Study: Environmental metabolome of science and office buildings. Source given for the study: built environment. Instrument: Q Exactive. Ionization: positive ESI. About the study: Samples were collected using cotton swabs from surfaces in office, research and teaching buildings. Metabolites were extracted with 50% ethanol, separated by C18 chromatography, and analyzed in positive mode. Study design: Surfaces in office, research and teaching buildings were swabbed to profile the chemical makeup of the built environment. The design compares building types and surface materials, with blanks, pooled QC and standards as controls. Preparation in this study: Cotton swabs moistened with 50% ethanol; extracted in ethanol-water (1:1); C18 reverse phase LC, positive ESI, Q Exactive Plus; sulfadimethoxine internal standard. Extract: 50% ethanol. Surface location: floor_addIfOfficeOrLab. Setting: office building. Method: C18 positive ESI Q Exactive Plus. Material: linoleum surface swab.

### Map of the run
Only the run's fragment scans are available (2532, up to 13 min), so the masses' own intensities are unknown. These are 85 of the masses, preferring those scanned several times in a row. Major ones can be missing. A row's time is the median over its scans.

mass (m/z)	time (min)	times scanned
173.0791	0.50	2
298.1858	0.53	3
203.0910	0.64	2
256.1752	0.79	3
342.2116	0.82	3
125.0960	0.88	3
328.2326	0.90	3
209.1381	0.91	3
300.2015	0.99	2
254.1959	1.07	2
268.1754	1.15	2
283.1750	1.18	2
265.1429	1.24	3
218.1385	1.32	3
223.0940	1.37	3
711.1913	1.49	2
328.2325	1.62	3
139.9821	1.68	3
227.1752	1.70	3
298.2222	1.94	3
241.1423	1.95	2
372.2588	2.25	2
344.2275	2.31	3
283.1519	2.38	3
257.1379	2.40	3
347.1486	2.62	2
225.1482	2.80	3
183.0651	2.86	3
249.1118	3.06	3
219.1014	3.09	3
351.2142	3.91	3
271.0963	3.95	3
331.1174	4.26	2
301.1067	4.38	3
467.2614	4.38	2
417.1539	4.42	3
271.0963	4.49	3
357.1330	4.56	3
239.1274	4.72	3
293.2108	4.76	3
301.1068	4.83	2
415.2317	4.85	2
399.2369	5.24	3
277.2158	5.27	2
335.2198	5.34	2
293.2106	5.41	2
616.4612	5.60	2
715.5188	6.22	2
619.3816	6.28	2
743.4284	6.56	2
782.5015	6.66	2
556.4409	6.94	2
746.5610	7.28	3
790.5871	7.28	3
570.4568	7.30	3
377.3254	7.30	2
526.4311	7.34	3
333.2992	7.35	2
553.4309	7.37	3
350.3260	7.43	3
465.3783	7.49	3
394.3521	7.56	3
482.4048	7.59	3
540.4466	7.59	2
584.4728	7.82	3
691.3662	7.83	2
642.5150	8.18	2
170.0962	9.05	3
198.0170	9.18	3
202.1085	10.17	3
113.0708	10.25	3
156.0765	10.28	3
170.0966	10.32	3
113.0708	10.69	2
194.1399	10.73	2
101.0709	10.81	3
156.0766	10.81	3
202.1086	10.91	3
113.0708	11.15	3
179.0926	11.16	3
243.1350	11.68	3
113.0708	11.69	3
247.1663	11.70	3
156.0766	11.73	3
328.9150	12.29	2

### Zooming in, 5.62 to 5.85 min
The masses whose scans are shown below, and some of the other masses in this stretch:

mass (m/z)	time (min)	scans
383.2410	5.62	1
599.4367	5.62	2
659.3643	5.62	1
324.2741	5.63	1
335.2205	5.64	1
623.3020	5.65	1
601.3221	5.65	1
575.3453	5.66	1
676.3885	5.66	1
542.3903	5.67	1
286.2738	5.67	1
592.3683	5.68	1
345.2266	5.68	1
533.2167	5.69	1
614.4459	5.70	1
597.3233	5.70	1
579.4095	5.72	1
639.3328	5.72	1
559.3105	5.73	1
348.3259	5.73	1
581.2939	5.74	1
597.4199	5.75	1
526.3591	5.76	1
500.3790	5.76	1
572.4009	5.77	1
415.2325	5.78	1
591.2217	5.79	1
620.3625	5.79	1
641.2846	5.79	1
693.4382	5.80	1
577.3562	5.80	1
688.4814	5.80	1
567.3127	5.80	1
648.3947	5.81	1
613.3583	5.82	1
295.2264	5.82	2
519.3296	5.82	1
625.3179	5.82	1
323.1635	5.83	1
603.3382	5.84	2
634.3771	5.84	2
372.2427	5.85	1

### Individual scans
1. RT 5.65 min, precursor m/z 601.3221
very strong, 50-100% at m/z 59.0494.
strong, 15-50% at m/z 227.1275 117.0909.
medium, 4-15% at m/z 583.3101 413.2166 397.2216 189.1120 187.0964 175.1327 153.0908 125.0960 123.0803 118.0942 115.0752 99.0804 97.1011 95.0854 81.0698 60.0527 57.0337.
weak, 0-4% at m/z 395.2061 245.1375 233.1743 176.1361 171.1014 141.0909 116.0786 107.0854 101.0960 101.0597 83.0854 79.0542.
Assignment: Formula candidates: C30H49O12+, score 0.72; C31H45N4O8+, score 0.11. The first would be C30H48O12 as [M+H]+. Assuming C30H49O12+: peaks explained: 583.3101 C30H47O11+, 413.2166 C21H33O8+, 397.2216 C21H33O7+, 227.1275 C12H19O4+, 189.1120 C9H17O4+, 187.0964 C9H15O4+, 175.1327 C9H19O3+, 153.0908 C9H13O2+, 125.0960 C8H13O+, 123.0803 C8H11O+, 117.0909 C6H13O2+, 115.0752 C6H11O2+, 99.0804 C6H11O+, 97.1011 C7H13+, 95.0854 C7H11+, 81.0698 C6H9+, 59.0494 C3H7O+, 57.0337 C3H5O+.

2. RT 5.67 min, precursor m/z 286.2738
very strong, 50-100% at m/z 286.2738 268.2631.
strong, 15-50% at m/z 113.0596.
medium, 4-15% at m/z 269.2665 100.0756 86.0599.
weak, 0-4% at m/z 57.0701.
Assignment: Ion C17H36NO2+, likely [M+H]+ of C17H35NO2; structure open.
Assigned peaks:
- 286.2738 C17H36NO2+ (precursor)
- 268.2631 C17H34NO+
- 113.0596 C6H9O2+
- 100.0756 C5H10NO+
- 86.0599 C4H8NO+

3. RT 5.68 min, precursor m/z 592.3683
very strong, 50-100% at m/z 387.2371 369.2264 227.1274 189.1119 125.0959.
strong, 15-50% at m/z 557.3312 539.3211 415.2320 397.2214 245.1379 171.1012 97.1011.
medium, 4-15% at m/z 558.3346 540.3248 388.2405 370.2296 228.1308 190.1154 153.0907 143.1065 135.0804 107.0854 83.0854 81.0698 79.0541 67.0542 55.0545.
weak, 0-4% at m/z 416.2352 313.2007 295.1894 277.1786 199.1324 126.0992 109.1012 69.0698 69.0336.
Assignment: Ion C29H54NO11+, likely [M+NH4]+ of C29H50O11; structure open.
Assigned peaks:
- 557.3312 C29H49O10+
- 539.3211 C29H47O9+
- 415.2320 C21H35O8+
- 387.2371 C20H35O7+
- 369.2264 C20H33O6+
- 245.1379 C12H21O5+
- 227.1274 C12H19O4+
- 189.1119 C9H17O4+
- 171.1012 C9H15O3+
- 153.0907 C9H13O2+
- 143.1065 C8H15O2+
- 135.0804 C9H11O+
- 125.0959 C8H13O+
- 107.0854 C8H11+
- 97.1011 C7H13+
- 83.0854 C6H11+
- 81.0698 C6H9+
- 79.0541 C6H7+
- 67.0542 C5H7+
- 55.0545 C4H7+

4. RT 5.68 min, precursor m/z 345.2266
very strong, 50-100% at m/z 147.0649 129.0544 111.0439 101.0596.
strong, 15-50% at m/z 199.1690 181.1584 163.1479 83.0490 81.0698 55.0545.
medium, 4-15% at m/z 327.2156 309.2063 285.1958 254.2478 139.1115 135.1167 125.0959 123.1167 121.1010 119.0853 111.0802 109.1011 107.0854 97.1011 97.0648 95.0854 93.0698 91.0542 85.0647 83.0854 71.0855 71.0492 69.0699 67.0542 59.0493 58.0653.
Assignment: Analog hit: 3-hydroxylauroyl glutamic acid | CCCCCCCCCC(O)CC(=O)NC(CCC(=O)O)C(=O)O | [M+H]+ | delta -0.9952 | +CH -N. 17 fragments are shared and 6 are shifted. That gives C18H32O6 ([M+H]+). The scaffold is a hypothesis.
Assigned peaks:
- 327.2156 C18H31O5+
- 309.2063 C18H29O4+
- 181.1584 C12H21O+
- 163.1479 C12H19+
- 147.0649 C6H11O4+
- 135.1167 C10H15+
- 129.0544 C6H9O3+
- 125.0959 C8H13O+
- 123.1167 C9H15+
- 121.1010 C9H13+
- 111.0802 C7H11O+
- 109.1011 C8H13+
- 107.0854 C8H11+
- 101.0596 C5H9O2+
- 97.1011 C7H13+
- 97.0648 C6H9O+
- 95.0854 C7H11+
- 93.0698 C7H9+
- 85.0647 C5H9O+
- 83.0854 C6H11+
- 83.0490 C5H7O+
- 81.0698 C6H9+
- 71.0855 C5H11+
- 69.0699 C5H9+
- 67.0542 C5H7+
- 59.0493 C3H7O+
- 55.0545 C4H7+

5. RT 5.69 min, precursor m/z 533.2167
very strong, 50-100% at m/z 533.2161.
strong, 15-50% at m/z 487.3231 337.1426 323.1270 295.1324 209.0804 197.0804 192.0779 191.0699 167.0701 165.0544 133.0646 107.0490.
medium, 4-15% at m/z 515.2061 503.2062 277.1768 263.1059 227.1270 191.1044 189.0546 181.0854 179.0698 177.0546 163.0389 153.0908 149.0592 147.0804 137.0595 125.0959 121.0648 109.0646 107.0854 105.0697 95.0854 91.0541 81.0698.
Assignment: Precursor ion composition C31H33O8+; no structure assigned.
Assigned peaks:
- 533.2161 C31H33O8+ (precursor)
- 515.2061 C31H31O7+
- 503.2062 C30H31O7+
- 337.1426 C21H21O4+
- 323.1270 C20H19O4+
- 295.1324 C19H19O3+
- 263.1059 C18H15O2+
- 227.1270 C12H19O4+
- 209.0804 C11H13O4+
- 197.0804 C10H13O4+
- 192.0779 C11H12O3+•
- 191.0699 C11H11O3+
- 189.0546 C11H9O3+
- 181.0854 C10H13O3+
- 179.0698 C10H11O3+
- 177.0546 C10H9O3+
- 167.0701 C9H11O3+
- 165.0544 C9H9O3+
- 163.0389 C9H7O3+
- 153.0908 C9H13O2+
- 149.0592 C9H9O2+
- 147.0804 C10H11O+
- 137.0595 C8H9O2+
- 133.0646 C9H9O+
- 125.0959 C8H13O+
- 121.0648 C8H9O+
- 109.0646 C7H9O+
- 107.0854 C8H11+
- 107.0490 C7H7O+
- 105.0697 C8H9+
- 95.0854 C7H11+
- 91.0541 C7H7+
- 81.0698 C6H9+

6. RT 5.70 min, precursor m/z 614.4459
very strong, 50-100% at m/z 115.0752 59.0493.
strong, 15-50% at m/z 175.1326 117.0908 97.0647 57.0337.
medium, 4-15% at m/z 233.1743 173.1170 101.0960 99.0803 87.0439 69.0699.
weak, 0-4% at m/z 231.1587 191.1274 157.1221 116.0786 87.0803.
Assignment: Ion C30H64NO11+, likely [M+NH4]+ of C30H60O11; structure open. Class: Organooxygen compounds.
Possible structures for C30H60O11 [M+NH4]+ (probability):
- 0.13 CC(O)COC(C)COC(C)COC(C)COC(C)COC(C)COC(C)COC(C)COC(C)COCC1CO1 (in silico)
- 0.87 not listed
Assigned peaks:
- 233.1743 C12H25O4+
- 175.1326 C9H19O3+
- 173.1170 C9H17O3+
- 117.0908 C6H13O2+
- 115.0752 C6H11O2+
- 101.0960 C6H13O+
- 99.0803 C6H11O+
- 97.0647 C6H9O+
- 87.0439 C4H7O2+
- 69.0699 C5H9+
- 59.0493 C3H7O+
- 57.0337 C3H5O+

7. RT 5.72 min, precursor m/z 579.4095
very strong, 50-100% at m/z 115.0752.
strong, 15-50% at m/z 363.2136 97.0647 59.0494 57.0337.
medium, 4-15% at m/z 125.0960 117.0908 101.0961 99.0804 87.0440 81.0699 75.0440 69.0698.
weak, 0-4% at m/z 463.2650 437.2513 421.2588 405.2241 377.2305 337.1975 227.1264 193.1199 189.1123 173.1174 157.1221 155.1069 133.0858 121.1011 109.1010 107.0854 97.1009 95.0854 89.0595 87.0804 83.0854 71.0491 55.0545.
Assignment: Comes out with scan 6, and together they fit one molecule, C30H60O11, as [M+NH4]+ there and [M+H-H2O]+ here. The ion is then C30H59O10+.
Assigned peaks:
- 125.0960 C8H13O+
- 117.0908 C6H13O2+
- 115.0752 C6H11O2+
- 101.0961 C6H13O+
- 99.0804 C6H11O+
- 97.0647 C6H9O+
- 87.0440 C4H7O2+
- 81.0699 C6H9+
- 75.0440 C3H7O2+
- 69.0698 C5H9+
- 59.0494 C3H7O+
- 57.0337 C3H5O+

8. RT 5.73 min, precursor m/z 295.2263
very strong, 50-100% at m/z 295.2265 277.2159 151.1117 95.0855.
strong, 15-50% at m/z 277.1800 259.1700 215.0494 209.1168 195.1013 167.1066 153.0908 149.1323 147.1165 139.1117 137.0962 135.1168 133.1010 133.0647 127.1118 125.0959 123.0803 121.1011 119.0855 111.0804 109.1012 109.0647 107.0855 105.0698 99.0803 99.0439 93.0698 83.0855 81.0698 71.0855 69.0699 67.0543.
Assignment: Composition C18H31O3+; not identified further.
Assigned peaks:
- 295.2265 C18H31O3+ (precursor)
- 277.2159 C18H29O2+
- 209.1168 C12H17O3+
- 195.1013 C11H15O3+
- 167.1066 C10H15O2+
- 153.0908 C9H13O2+
- 151.1117 C10H15O+
- 149.1323 C11H17+
- 147.1165 C11H15+
- 139.1117 C9H15O+
- 137.0962 C9H13O+
- 135.1168 C10H15+
- 133.1010 C10H13+
- 133.0647 C9H9O+
- 127.1118 C8H15O+
- 125.0959 C8H13O+
- 123.0803 C8H11O+
- 121.1011 C9H13+
- 119.0855 C9H11+
- 111.0804 C7H11O+
- 109.1012 C8H13+
- 109.0647 C7H9O+
- 107.0855 C8H11+
- 105.0698 C8H9+
- 99.0803 C6H11O+
- 99.0439 C5H7O2+
- 95.0855 C7H11+
- 93.0698 C7H9+
- 83.0855 C6H11+
- 81.0698 C6H9+
- 71.0855 C5H11+
- 69.0699 C5H9+
- 67.0543 C5H7+

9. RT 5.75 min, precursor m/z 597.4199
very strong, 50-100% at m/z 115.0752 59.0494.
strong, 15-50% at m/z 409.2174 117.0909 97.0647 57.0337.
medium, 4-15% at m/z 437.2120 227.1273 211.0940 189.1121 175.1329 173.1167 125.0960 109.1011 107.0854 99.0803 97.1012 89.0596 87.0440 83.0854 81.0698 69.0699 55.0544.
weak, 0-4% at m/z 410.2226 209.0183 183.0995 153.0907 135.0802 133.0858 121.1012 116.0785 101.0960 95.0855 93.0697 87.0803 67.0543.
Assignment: Elutes with scan 6, and together they fit one molecule, C30H60O11, as [M+NH4]+ there and [M+H]+ here. So this ion is probably C30H61O11+.
Possible structures (probability):
- 0.12 CC(O)COC(C)COC(C)COC(C)COC(C)COC(C)COC(C)COC(C)COC(C)COCC1CO1 as [M+H]+ (in silico)
- 0.05 OCCCOCCCOCCCOCCCOCCCOCCCOCCCOCCCOCCCOCC1CO1 as [M+H]+ (in silico)
- 0.03 CC(O)COC(C)COC(C)COCC(COCC(C)OCC(C)OCC(C)O)OCC(C)OCC(C)OCC(C)O as [M+H-H2O]+
- 0.03 COCCOC(C)COC(C)COC(C)COC(C)COC(C)COC(C)COC(C)COC(C)COCC(C)=O as [M+H]+ (in silico)
- 0.77 not listed
Assigned peaks:
- 227.1273 C12H19O4+
- 189.1121 C9H17O4+
- 175.1329 C9H19O3+
- 173.1167 C9H17O3+
- 125.0960 C8H13O+
- 117.0909 C6H13O2+
- 115.0752 C6H11O2+
- 109.1011 C8H13+
- 107.0854 C8H11+
- 99.0803 C6H11O+
- 97.1012 C7H13+
- 97.0647 C6H9O+
- 89.0596 C4H9O2+
- 87.0440 C4H7O2+
- 83.0854 C6H11+
- 81.0698 C6H9+
- 69.0699 C5H9+
- 59.0494 C3H7O+
- 57.0337 C3H5O+
- 55.0544 C4H7+

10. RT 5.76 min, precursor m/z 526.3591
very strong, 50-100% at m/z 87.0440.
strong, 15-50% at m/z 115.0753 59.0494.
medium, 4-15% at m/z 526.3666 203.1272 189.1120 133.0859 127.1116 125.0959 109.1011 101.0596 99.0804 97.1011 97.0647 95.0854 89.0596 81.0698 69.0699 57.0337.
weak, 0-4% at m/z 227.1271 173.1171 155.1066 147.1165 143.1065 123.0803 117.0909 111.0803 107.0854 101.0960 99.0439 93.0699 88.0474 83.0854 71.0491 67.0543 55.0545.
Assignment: Fragments with one fitting formula: 125.0959 C8H13O+, 115.0753 C6H11O2+, 109.1011 C8H13+, 101.0596 C5H9O2+, 97.0647 C6H9O+, 95.0854 C7H11+, 89.0596 C4H9O2+, 87.0440 C4H7O2+, 69.0699 C5H9+, 59.0494 C3H7O+, 57.0337 C3H5O+.

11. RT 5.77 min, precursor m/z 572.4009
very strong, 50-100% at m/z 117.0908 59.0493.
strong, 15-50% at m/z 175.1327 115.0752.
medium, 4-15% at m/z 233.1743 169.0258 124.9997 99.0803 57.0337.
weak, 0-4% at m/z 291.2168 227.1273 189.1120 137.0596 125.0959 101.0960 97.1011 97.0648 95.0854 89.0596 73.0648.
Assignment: Ion formula probably C27H58NO11+.
Assigned peaks:
- 233.1743 C12H25O4+
- 175.1327 C9H19O3+
- 117.0908 C6H13O2+
- 115.0752 C6H11O2+
- 99.0803 C6H11O+
- 59.0493 C3H7O+
- 57.0337 C3H5O+

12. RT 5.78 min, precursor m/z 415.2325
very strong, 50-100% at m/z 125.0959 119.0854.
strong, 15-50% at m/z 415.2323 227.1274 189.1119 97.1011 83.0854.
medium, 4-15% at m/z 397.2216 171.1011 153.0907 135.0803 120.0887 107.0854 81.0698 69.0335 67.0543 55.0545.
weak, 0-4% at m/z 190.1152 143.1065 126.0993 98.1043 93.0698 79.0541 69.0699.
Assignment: Composition C21H35O8+; not identified further.
Assigned peaks:
- 415.2323 C21H35O8+ (precursor)
- 397.2216 C21H33O7+
- 227.1274 C12H19O4+
- 189.1119 C9H17O4+
- 171.1011 C9H15O3+
- 153.0907 C9H13O2+
- 135.0803 C9H11O+
- 125.0959 C8H13O+
- 119.0854 C9H11+
- 107.0854 C8H11+
- 97.1011 C7H13+
- 83.0854 C6H11+
- 81.0698 C6H9+
- 69.0335 C4H5O+
- 67.0543 C5H7+
- 55.0545 C4H7+

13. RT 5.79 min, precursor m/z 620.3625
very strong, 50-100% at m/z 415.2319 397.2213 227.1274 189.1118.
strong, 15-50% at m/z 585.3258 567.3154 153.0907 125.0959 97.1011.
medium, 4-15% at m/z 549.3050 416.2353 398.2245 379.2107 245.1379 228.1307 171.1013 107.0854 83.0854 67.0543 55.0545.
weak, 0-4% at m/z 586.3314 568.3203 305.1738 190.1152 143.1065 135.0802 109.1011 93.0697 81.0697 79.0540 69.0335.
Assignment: Ion formula probably C30H54NO12+.
Assigned peaks:
- 585.3258 C30H49O11+
- 567.3154 C30H47O10+
- 549.3050 C30H45O9+
- 415.2319 C21H35O8+
- 397.2213 C21H33O7+
- 245.1379 C12H21O5+
- 227.1274 C12H19O4+
- 189.1118 C9H17O4+
- 171.1013 C9H15O3+
- 153.0907 C9H13O2+
- 125.0959 C8H13O+
- 107.0854 C8H11+
- 97.1011 C7H13+
- 83.0854 C6H11+
- 67.0543 C5H7+
- 55.0545 C4H7+

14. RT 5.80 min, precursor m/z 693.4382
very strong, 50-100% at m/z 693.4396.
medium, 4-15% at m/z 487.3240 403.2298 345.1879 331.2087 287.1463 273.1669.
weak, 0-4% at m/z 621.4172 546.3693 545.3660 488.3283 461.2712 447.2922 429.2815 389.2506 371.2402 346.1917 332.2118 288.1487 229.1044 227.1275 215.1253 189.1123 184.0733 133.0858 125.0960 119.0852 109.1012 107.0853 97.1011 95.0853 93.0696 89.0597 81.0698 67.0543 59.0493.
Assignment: Fragments with one fitting formula: 133.0858 C6H13O3+, 125.0960 C8H13O+, 119.0852 C9H11+, 109.1012 C8H13+, 107.0853 C8H11+, 97.1011 C7H13+, 95.0853 C7H11+, 93.0696 C7H9+, 89.0597 C4H9O2+, 81.0698 C6H9+, 67.0543 C5H7+, 59.0493 C3H7O+.

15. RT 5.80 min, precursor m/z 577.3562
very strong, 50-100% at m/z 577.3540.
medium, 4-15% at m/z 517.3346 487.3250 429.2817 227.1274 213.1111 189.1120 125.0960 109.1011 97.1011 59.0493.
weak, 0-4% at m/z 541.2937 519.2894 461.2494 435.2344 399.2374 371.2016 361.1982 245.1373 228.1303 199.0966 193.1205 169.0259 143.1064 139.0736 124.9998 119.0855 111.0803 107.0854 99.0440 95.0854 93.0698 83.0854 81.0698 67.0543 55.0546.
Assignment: Losses from the precursor: C2H4O2 to 517.3346. Fragments with one fitting formula: 143.1064 C8H15O2+, 125.0960 C8H13O+, 119.0855 C9H11+, 111.0803 C7H11O+, 109.1011 C8H13+, 107.0854 C8H11+, 99.0440 C5H7O2+, 97.1011 C7H13+, 95.0854 C7H11+, 93.0698 C7H9+, 83.0854 C6H11+, 81.0698 C6H9+, 67.0543 C5H7+, 59.0493 C3H7O+, 55.0546 C4H7+.

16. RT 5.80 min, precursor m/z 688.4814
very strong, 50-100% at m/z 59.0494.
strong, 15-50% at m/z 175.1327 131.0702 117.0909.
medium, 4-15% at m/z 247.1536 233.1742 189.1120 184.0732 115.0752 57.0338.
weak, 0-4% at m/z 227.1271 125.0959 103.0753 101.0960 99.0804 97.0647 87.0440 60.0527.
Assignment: Ion C33H70NO13+, likely [M+NH4]+ of C33H66O13; structure open.
Assigned peaks:
- 247.1536 C12H23O5+
- 233.1742 C12H25O4+
- 189.1120 C9H17O4+
- 175.1327 C9H19O3+
- 131.0702 C6H11O3+
- 117.0909 C6H13O2+
- 115.0752 C6H11O2+
- 59.0494 C3H7O+
- 57.0338 C3H5O+

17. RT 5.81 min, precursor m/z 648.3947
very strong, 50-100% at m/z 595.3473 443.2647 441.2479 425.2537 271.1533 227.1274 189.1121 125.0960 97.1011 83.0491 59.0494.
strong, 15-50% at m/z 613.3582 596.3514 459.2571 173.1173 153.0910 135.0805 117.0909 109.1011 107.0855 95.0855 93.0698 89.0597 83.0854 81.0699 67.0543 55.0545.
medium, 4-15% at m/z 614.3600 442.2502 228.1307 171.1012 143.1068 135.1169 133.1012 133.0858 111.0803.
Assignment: Ion C32H58NO12+, likely [M+NH4]+ of C32H54O12; structure open.
Assigned peaks:
- 613.3582 C32H53O11+
- 595.3473 C32H51O10+
- 459.2571 C23H39O9+
- 443.2647 C23H39O8+
- 441.2479 C23H37O8+
- 425.2537 C23H37O7+
- 271.1533 C14H23O5+
- 227.1274 C12H19O4+
- 189.1121 C9H17O4+
- 173.1173 C9H17O3+
- 171.1012 C9H15O3+
- 153.0910 C9H13O2+
- 143.1068 C8H15O2+
- 135.1169 C10H15+
- 135.0805 C9H11O+
- 133.1012 C10H13+
- 133.0858 C6H13O3+
- 125.0960 C8H13O+
- 117.0909 C6H13O2+
- 111.0803 C7H11O+
- 109.1011 C8H13+
- 107.0855 C8H11+
- 97.1011 C7H13+
- 95.0855 C7H11+
- 93.0698 C7H9+
- 89.0597 C4H9O2+
- 83.0854 C6H11+
- 83.0491 C5H7O+
- 81.0699 C6H9+
- 67.0543 C5H7+
- 59.0494 C3H7O+
- 55.0545 C4H7+

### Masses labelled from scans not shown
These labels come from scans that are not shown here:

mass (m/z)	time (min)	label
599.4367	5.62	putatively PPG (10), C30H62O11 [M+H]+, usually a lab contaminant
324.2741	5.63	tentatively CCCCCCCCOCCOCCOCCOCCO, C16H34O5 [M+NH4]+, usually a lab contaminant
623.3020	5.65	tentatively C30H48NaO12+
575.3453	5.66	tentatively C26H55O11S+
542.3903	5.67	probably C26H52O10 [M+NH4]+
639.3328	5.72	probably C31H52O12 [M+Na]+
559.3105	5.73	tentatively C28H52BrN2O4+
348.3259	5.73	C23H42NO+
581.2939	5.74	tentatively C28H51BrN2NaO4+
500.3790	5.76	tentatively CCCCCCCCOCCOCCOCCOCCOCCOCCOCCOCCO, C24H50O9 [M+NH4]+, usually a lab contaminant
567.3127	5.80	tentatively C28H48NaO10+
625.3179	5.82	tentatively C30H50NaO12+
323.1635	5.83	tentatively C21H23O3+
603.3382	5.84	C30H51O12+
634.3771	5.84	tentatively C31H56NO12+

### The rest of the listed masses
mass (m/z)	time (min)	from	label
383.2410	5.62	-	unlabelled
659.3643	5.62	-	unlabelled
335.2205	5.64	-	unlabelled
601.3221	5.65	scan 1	unlabelled
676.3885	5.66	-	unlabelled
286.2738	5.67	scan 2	probably C17H35NO2 [M+H]+
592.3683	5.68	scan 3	probably C29H50O11 [M+NH4]+
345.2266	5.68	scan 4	probably C18H32O6 [M+H]+
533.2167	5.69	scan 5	C31H33O8+
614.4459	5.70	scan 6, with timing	probably [M+NH4]+ of the molecule that gives 597.4199 (C30H60O11)
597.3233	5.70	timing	probably [M+Na]+ of the molecule that gives 592.3683 (C29H50O11)
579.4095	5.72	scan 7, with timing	probably [M+H-H2O]+ of the molecule that gives 597.4199 (C30H60O11)
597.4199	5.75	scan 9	probably C30H60O11 [M+H]+
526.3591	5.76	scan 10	unlabelled
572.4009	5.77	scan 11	tentatively C27H58NO11+
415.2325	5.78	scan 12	C21H35O8+
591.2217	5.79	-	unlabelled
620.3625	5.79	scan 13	tentatively C30H54NO12+
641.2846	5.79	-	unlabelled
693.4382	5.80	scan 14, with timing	probably [M+Na]+ of the molecule that gives 688.4814 (C33H66O13)
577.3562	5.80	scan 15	unlabelled
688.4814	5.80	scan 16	probably C33H66O13 [M+NH4]+
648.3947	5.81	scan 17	probably C32H54O12 [M+NH4]+
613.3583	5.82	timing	probably [M+H-H2O]+ of the molecule that gives 648.3947 (C32H54O12)
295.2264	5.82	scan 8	C18H31O3+
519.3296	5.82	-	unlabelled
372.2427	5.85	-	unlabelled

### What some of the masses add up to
- At 5.68 min, 2 masses probably come from one molecule, C29H50O11: 592.3683 [M+NH4]+ and 597.3233 [M+Na]+.
- At 5.75 min, 3 masses probably come from one molecule, C30H60O11: 597.4199 [M+H]+, 614.4459 [M+NH4]+ and 579.4095 [M+H-H2O]+.
- At 5.80 min, 2 masses probably come from one molecule, C33H66O13: 688.4814 [M+NH4]+ and 693.4382 [M+Na]+.
- At 5.81 min, 2 masses probably come from one molecule, C32H54O12: 648.3947 [M+NH4]+ and 613.3583 [M+H-H2O]+.